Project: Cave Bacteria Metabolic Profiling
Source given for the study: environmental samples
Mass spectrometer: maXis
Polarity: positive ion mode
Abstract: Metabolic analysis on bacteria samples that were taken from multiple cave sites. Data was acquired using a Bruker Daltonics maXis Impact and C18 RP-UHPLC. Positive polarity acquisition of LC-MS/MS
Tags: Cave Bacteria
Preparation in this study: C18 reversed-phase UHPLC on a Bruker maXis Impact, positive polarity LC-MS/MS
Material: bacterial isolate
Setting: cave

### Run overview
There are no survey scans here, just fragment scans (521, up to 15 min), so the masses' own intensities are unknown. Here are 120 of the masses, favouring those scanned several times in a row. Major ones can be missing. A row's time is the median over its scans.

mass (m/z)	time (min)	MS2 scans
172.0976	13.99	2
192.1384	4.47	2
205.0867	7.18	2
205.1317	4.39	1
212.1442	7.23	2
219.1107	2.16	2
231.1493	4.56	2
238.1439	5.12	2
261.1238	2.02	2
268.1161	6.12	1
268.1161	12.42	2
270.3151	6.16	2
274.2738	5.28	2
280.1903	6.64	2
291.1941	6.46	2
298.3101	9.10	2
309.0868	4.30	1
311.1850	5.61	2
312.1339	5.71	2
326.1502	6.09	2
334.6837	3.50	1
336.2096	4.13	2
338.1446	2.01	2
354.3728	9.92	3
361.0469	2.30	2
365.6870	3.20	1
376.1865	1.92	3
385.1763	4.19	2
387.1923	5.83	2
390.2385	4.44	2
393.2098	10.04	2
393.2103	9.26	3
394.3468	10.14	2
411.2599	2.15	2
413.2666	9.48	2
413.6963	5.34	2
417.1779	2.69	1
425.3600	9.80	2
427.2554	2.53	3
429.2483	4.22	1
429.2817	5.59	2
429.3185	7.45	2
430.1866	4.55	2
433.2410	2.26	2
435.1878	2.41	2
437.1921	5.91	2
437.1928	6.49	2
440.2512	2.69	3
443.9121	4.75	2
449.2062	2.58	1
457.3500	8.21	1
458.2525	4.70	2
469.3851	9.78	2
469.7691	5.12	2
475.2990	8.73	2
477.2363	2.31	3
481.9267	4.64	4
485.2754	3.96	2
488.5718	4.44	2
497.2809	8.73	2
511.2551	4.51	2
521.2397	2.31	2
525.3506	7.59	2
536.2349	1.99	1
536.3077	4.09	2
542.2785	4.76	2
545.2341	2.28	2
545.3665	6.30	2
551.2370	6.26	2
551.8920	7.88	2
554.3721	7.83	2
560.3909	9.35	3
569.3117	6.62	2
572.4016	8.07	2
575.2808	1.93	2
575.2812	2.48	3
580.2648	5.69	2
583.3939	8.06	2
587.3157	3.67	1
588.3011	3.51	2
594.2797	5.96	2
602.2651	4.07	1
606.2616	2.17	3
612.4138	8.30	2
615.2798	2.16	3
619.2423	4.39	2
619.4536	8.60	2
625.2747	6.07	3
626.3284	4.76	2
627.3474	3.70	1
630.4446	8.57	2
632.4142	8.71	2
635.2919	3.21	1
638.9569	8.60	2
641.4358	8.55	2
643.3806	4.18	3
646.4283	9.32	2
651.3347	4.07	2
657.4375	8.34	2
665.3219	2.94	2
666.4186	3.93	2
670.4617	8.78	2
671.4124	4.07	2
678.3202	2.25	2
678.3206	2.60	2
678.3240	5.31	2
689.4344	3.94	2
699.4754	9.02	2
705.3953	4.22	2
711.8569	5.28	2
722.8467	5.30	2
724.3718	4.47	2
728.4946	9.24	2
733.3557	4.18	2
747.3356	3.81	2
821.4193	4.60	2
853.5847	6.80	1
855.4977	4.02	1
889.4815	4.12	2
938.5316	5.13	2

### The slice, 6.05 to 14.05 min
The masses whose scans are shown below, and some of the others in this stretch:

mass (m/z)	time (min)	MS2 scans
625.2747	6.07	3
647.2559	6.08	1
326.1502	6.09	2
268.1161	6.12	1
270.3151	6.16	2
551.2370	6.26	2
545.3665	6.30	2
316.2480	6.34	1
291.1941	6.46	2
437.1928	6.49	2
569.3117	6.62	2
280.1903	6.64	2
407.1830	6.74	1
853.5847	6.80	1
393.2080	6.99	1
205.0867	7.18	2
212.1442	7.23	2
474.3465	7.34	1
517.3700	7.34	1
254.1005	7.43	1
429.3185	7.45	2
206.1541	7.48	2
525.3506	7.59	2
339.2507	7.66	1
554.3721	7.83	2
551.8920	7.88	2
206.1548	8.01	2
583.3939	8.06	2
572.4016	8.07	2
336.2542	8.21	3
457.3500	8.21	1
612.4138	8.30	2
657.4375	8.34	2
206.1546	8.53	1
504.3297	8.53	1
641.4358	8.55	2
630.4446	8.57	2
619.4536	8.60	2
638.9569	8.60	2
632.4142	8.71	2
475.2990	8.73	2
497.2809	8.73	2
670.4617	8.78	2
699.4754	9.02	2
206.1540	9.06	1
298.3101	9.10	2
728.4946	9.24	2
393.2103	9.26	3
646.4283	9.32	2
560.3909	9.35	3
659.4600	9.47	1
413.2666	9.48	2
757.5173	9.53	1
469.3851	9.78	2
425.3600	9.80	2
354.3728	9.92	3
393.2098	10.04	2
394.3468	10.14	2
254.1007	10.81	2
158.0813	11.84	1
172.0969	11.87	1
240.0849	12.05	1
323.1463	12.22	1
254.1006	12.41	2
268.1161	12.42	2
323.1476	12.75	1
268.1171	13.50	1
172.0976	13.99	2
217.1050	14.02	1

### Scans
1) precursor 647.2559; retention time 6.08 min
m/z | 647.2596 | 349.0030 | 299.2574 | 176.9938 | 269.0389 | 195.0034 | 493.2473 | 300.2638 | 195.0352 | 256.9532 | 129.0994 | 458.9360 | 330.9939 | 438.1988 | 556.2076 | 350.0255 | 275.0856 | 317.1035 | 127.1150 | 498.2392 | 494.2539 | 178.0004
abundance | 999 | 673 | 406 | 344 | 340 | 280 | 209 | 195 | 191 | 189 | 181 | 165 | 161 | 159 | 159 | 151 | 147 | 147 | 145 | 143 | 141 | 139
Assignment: C24H50NaO14P2+; most likely C24H50O14P2 as [M+Na]+. No structure assigned. A better scan would help confirm this.
Peaks: m/z 299.2574 C18H35O3+; m/z 647.2596 C24H50NaO14P2+ (precursor)

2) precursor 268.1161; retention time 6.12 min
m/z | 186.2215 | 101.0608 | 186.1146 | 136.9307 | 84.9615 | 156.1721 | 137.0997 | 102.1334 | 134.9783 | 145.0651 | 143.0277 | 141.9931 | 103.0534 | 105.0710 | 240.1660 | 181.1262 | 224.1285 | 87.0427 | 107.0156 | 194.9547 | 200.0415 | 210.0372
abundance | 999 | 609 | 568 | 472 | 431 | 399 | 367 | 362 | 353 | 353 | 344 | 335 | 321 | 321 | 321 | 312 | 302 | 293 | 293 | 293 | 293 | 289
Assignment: Neutral losses: CO2 to 224.1285. By mass alone: 87.0427 C4H7O2+.

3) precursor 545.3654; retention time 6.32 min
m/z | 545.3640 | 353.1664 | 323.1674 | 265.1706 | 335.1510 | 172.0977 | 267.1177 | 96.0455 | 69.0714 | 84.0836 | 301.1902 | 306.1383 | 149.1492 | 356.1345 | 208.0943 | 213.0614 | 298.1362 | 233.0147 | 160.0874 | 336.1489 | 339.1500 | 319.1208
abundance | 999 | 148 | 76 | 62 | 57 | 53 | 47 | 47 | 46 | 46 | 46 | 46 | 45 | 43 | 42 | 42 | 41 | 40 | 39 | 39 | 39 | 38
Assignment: By mass alone: 69.0714 C5H9+.

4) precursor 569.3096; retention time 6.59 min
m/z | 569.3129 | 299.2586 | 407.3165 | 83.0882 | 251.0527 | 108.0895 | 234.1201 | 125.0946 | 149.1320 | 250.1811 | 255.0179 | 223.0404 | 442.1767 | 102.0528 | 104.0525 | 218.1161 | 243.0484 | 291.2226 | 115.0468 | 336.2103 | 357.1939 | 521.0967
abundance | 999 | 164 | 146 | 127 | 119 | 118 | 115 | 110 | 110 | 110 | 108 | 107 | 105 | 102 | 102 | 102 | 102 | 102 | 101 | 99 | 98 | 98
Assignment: Ion formula probably C26H50O11P+. A better scan would help confirm this.

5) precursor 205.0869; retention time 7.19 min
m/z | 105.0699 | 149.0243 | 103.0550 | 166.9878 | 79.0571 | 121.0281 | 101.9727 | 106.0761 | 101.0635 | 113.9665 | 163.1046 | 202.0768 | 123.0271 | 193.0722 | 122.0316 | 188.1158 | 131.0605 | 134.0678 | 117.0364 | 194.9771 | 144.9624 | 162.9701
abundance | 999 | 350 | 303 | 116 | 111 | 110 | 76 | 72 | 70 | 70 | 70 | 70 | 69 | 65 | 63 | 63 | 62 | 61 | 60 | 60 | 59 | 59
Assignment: Ion formula probably C12H13O3+.
Peaks: m/z 103.0550 C8H7+; m/z 105.0699 C8H9+; m/z 121.0281 C7H5O2+ (C5H8O lost); m/z 149.0243 C8H5O3+ (C4H8 lost)

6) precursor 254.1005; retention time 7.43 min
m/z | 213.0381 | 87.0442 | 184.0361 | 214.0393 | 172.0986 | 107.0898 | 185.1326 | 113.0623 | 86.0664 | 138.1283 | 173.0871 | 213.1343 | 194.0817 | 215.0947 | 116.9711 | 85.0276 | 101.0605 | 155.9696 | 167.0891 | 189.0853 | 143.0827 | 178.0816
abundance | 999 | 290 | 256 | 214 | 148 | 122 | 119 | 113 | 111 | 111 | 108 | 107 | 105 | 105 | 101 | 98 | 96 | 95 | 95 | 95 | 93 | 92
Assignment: Neutral losses: C2H4O2 to 194.0817. By mass alone: 87.0442 C4H7O2+.

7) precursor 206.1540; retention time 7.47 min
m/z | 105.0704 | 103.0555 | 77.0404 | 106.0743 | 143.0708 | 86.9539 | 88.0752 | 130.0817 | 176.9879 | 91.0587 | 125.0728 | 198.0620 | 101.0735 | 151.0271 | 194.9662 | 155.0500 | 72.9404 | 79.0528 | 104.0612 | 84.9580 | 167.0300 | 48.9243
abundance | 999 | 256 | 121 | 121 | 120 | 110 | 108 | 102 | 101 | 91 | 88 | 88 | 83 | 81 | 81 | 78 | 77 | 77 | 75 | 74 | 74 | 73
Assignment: C13H20NO+; most likely C13H19NO as [M+H]+. No structure assigned.
Peaks: m/z 77.0404 C6H5+; m/z 79.0528 C6H7+; m/z 88.0752 C4H10NO+; m/z 103.0555 C8H7+; m/z 105.0704 C8H9+

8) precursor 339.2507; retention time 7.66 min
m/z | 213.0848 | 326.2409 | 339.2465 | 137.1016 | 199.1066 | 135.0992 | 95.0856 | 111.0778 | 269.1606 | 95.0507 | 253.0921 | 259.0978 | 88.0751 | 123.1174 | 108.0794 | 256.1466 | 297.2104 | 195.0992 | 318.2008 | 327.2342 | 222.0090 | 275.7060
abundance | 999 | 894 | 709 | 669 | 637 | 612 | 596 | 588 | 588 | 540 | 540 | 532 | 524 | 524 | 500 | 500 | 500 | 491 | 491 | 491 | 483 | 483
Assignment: The ion is C18H36NaO4+. This ion alone may not settle the call. Some main peaks are unassigned, so the spectrum may be mixed.

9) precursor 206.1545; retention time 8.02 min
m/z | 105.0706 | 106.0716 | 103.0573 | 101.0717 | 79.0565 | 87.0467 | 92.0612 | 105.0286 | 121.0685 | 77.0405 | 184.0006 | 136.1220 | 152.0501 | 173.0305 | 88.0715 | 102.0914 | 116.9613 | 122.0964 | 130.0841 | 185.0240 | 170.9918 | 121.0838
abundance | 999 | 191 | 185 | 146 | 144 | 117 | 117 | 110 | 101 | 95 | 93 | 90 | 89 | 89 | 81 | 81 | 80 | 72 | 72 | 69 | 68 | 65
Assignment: Ion formula probably C13H20NO+.
Peaks: m/z 77.0405 C6H5+; m/z 102.0914 C5H12NO+; m/z 105.0706 C8H9+; m/z 122.0964 C8H12N+ (C5H8O lost)

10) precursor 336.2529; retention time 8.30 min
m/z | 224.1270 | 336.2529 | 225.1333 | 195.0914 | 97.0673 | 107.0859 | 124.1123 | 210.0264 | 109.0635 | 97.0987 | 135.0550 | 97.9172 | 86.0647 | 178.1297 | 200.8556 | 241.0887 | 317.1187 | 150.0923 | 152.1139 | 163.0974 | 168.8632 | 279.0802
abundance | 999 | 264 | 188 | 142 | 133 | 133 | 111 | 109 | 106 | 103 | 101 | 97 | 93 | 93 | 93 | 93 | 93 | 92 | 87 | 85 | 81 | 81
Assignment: Ion formula probably C20H34NO3+.
Peaks: m/z 107.0859 C8H11+; m/z 109.0635 C7H9O+; m/z 124.1123 C8H14N+; m/z 150.0923 C9H12NO+; m/z 224.1270 C12H18NO3+; m/z 336.2529 C20H34NO3+ (precursor)

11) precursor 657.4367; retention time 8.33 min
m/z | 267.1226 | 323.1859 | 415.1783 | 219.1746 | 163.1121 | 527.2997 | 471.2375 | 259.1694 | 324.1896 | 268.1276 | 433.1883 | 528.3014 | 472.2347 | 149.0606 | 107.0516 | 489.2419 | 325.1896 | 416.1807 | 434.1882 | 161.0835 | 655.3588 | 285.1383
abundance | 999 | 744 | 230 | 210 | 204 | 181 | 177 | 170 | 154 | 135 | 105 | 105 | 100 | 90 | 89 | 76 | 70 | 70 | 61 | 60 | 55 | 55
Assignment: [M+H]+ of C39H60O8; best candidate, uncertain: CC(C)(C)c1cc(CCC(=O)OCC(CO)(CO)COC(=O)CCc2cc(C(C)(C)C)c(O)c(C(C)(C)C)c2)cc(C(C)(C)C)c1O.
Ranked candidates for C39H60O8 [M+H]+: CC(C)(C)c1cc(CCC(=O)OCC(CO)(CO)COC(=O)CCc2cc(C(C)(C)C)c(O)c(C(C)(C)C)c2)cc(C(C)(C)C)c1O: 62%; CC(C)(C)c1cc(CCC(=O)OCC(C)(COC(=O)CCc2cc(C(C)(C)C)c(O)c(C(C)(C)C)c2)C(O)O)cc(C(C)(C)C)c1O: 7%; none of these: 31%
Peaks: m/z 149.0606 C9H9O2+; m/z 163.1121 C11H15O+; m/z 219.1746 C15H23O+; m/z 259.1694 C17H23O2+; m/z 267.1226 C14H19O5+; m/z 323.1859 C18H27O5+; m/z 415.1783 C23H27O7+; m/z 433.1883 C23H29O8+; m/z 471.2375 C27H35O7+; m/z 527.2997 C31H43O7+

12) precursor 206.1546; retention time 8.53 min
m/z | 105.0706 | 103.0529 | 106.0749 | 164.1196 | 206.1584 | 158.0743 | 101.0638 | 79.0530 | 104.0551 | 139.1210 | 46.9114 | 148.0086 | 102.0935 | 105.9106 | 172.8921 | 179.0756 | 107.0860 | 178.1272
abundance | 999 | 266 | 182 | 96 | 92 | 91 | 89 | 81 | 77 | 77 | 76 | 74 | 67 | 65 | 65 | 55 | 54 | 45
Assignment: The ion is C13H20NO+. A better scan would help confirm this.
Peaks: m/z 79.0530 C6H7+; m/z 103.0529 C8H7+; m/z 105.0706 C8H9+; m/z 107.0860 C8H11+ (C5H9NO lost)

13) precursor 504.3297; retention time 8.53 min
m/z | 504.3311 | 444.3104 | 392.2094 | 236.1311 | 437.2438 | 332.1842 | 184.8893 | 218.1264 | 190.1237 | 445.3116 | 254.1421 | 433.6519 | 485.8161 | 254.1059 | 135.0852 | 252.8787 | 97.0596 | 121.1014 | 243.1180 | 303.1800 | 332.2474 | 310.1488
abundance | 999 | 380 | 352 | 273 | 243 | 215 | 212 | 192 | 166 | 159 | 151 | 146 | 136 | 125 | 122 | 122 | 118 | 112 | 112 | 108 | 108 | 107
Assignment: C27H47NNaO6+; most likely C27H47NO6 as [M+Na]+. No structure assigned. A better scan would help confirm this.
Peaks: m/z 121.1014 C9H13+; m/z 190.1237 C12H16NO+; m/z 236.1311 C13H18NO3+; m/z 332.1842 C17H27NNaO4+; m/z 504.3311 C27H47NNaO6+ (precursor)

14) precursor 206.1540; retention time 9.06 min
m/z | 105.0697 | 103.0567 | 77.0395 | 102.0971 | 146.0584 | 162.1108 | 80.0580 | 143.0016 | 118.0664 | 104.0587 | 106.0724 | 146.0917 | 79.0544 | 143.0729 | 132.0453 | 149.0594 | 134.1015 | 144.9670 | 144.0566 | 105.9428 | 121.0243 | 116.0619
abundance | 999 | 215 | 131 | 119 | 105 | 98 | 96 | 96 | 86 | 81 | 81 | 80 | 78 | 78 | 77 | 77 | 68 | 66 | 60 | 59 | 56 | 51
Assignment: The ion is C13H20NO+. A better scan would help confirm this.
Peaks: m/z 77.0395 C6H5+; m/z 79.0544 C6H7+; m/z 105.0697 C8H9+; m/z 118.0664 C8H8N+ (C5H12O lost)

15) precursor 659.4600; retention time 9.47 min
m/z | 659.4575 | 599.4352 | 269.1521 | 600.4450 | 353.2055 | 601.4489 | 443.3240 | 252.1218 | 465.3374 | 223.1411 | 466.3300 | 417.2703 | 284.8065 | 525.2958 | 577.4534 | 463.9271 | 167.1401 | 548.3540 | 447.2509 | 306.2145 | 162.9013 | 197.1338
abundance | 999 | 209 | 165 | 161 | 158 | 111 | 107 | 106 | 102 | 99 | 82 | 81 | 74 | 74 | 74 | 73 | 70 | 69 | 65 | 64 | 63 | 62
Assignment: C36H64N2NaO7+; most likely C36H64N2O7 as [M+Na]+. No structure assigned. A better scan would help confirm this.
Peaks: m/z 167.1401 C9H20NaO+; m/z 197.1338 C15H17+; m/z 223.1411 C10H20N2NaO2+; m/z 447.2509 C22H36N2NaO6+; m/z 466.3300 C28H45NNaO3+; m/z 599.4352 C34H60N2NaO5+ (C2H4O2 lost); m/z 659.4575 C36H64N2NaO7+ (precursor)

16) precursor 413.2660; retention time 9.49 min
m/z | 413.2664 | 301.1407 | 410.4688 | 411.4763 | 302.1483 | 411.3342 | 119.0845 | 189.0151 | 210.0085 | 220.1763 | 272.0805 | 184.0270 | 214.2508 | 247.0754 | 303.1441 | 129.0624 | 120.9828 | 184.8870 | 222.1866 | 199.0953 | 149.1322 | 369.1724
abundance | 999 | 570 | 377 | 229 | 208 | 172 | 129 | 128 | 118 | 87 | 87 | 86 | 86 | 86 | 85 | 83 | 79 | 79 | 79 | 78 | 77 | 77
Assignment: Ion formula probably C24H38NaO4+.

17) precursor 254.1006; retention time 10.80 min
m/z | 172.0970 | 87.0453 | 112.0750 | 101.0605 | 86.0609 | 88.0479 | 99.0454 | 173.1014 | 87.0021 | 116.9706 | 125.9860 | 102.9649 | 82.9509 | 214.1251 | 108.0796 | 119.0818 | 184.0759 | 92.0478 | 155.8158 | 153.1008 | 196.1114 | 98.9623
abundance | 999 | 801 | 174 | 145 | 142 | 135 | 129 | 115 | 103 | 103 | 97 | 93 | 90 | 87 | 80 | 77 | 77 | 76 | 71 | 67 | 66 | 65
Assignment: Ion formula probably C10H17NNaO5+. Class: Carboxylic acids and derivatives. A better scan would help confirm this.
Peaks: m/z 86.0609 C4H8NO+; m/z 87.0453 C4H7O2+; m/z 92.0478 C4H7NNa+; m/z 99.0454 C5H7O2+; m/z 101.0605 C5H9O2+; m/z 172.0970 C8H14NO3+ (C2H3NaO2 lost)

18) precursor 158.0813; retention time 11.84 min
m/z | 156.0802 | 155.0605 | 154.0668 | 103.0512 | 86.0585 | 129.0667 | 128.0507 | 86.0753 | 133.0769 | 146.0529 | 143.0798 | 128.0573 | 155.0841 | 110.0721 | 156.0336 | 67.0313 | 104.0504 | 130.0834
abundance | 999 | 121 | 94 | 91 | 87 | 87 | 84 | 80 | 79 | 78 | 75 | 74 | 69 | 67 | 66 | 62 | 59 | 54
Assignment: The ion is C7H12NO3+. A better scan would help confirm this. Some main peaks are unassigned, so the spectrum may be mixed.

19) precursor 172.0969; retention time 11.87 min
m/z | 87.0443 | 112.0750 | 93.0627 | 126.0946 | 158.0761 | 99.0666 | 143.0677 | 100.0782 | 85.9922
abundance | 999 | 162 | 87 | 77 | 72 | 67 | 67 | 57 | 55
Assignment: The ion is C8H14NO3+. A better scan would help confirm this.
Peaks: m/z 87.0443 C4H7O2+ (C4H7NO lost); m/z 112.0750 C6H10NO+ (C2H4O2 lost)

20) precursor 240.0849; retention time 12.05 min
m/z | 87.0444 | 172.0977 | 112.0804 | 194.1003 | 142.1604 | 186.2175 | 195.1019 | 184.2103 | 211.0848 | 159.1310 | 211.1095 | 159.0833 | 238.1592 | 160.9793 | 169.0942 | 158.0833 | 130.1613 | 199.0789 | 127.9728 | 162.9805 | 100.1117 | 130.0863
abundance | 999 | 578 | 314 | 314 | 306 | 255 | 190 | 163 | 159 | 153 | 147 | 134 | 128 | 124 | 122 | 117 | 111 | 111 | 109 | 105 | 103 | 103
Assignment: Ion formula probably C9H15NNaO5+. This ion alone may not settle the call. Some main peaks are unassigned, so the spectrum may be mixed.

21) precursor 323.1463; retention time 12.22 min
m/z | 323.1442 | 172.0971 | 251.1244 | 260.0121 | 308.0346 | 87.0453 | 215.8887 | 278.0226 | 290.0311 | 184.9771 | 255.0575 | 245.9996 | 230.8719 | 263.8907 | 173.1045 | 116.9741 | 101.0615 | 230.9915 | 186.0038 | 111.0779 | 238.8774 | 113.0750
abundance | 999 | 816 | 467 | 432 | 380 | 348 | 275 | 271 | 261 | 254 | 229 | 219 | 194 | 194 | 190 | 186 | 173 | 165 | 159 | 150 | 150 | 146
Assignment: By mass alone: 101.0615 C5H9O2+, 87.0453 C4H7O2+.

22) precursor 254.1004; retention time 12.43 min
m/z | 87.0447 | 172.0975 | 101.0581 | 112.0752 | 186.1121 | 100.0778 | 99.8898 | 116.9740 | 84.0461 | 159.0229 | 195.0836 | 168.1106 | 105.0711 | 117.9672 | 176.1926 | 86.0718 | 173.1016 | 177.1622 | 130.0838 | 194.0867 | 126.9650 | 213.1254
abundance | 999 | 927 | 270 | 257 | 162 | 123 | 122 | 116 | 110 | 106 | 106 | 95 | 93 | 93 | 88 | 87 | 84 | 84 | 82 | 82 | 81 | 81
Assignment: C10H17NNaO5+; most likely C10H17NO5 as [M+Na]+. No structure assigned. A better scan would help confirm this.
Ranked candidates for C10H17NO5 [M+Na]+: 2-[acetyl(2-acetyloxyethyl)amino]ethyl acetate, CC(=O)OCCN(CCOC(C)=O)C(C)=O: 37%; none of these: 63%
Peaks: m/z 84.0461 C4H6NO+; m/z 87.0447 C4H7O2+; m/z 101.0581 C5H9O2+; m/z 105.0711 C8H9+; m/z 126.9650 C2NaO5+; m/z 172.0975 C8H14NO3+ (C2H3NaO2 lost)

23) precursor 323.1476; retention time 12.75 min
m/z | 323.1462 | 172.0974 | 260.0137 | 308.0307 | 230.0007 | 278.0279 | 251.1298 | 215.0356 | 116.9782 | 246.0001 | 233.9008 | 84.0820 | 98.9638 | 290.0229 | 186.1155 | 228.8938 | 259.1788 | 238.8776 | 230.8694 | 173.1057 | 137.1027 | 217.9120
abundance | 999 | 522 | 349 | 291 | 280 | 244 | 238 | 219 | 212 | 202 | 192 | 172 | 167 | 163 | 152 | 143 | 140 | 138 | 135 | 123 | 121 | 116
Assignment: By mass alone: 84.0820 C5H10N+. Commonly read as 84.0820 (lysine or pipecolate immonium), though other structures fit.

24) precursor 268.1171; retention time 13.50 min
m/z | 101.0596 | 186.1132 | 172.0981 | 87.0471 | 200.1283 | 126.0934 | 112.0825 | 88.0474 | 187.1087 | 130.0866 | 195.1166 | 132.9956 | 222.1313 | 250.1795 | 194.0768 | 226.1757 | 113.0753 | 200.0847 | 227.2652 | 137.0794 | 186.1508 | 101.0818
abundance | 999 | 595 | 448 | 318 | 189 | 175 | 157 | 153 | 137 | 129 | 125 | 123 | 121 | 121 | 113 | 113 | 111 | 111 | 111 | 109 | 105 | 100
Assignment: Ranked ion formulas (unconfirmed): C13H18NO5+ 0.43.

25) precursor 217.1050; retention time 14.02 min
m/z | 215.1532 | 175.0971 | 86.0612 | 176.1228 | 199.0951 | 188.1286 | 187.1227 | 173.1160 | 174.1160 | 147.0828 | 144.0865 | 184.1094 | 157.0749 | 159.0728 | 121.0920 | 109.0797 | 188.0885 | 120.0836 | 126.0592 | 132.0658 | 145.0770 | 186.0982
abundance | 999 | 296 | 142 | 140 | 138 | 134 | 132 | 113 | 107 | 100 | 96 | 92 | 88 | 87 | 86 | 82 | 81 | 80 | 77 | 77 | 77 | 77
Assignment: Neutral losses: H2O to 199.0951, CO2 to 173.1160. By mass alone: 86.0612 C4H8NO+.

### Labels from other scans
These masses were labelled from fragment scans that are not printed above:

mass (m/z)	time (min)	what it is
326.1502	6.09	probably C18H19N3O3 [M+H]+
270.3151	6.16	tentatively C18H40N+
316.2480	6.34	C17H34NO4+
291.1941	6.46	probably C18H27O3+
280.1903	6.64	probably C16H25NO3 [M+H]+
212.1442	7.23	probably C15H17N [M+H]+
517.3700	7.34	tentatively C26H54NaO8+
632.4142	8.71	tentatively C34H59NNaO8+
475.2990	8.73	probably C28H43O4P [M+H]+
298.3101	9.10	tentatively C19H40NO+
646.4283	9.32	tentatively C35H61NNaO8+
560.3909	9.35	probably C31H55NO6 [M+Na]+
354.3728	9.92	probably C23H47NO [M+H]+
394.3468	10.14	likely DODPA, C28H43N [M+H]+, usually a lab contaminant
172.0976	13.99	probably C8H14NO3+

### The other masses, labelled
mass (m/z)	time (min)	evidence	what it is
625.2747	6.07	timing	probably [M+H]+ of the molecule that gives 647.2559 (C24H50O14P2)
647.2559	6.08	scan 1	probably C24H50O14P2 [M+Na]+
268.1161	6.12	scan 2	unknown
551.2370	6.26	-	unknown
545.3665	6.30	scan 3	unknown
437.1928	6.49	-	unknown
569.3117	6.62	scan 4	tentatively C26H50O11P+
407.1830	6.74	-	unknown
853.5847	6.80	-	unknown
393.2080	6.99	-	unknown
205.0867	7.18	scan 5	tentatively C12H13O3+
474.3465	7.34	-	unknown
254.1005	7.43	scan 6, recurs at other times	unknown (perhaps background, or a peak's tail)
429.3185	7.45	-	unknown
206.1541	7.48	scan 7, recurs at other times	probably C13H19NO [M+H]+ (perhaps background, or a peak's tail)
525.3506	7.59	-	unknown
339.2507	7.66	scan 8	probably C18H36NaO4+ (the spectrum may be mixed)
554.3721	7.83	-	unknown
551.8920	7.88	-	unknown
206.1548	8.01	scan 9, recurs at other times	tentatively C13H20NO+ (perhaps background, or a peak's tail)
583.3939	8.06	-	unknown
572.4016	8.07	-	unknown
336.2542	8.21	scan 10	tentatively C20H34NO3+
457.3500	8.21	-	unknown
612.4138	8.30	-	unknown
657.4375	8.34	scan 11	tentatively CC(C)(C)c1cc(CCC(=O)OCC(CO)(CO)COC(=O)CCc2cc(C(C)(C)C)c(O)c(C(C)(C)C)c2)cc(C(C)(C)C)c1O, C39H60O8 [M+H]+, usually a lab contaminant
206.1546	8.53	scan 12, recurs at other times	probably C13H20NO+ (perhaps background, or a peak's tail)
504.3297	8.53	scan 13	probably C27H47NO6 [M+Na]+
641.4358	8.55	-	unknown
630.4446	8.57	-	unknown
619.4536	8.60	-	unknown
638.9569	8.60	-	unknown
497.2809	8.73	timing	probably [M+Na]+ of the molecule that gives 475.2990 (C28H43O4P)
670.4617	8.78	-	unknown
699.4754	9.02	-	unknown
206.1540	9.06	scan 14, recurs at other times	probably C13H20NO+ (perhaps background, or a peak's tail)
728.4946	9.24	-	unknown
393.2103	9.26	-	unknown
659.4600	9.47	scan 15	probably C36H64N2O7 [M+Na]+
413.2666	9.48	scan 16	tentatively C24H38NaO4+
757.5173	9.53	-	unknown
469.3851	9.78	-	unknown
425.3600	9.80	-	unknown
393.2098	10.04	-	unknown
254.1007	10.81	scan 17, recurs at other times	tentatively C10H17NNaO5+ (perhaps background, or a peak's tail)
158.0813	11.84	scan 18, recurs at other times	probably C7H12NO3+ (the spectrum may be mixed) (perhaps background, or a peak's tail)
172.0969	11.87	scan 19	probably C8H14NO3+
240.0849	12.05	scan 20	tentatively C9H15NNaO5+ (the spectrum may be mixed)
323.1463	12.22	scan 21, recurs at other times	unknown (perhaps background, or a peak's tail)
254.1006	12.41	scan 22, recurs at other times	probably C10H17NO5 [M+Na]+ (perhaps background, or a peak's tail)
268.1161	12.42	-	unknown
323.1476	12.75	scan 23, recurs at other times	unknown (perhaps background, or a peak's tail)
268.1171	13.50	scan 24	unknown
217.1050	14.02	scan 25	unknown

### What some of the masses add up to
- At 6.08 min, 2 masses probably come from one molecule, C24H50O14P2: 647.2559 [M+Na]+ and 625.2747 [M+H]+.
- At 8.73 min, 2 masses probably come from one molecule, C28H43O4P: 475.2990 [M+H]+ and 497.2809 [M+Na]+.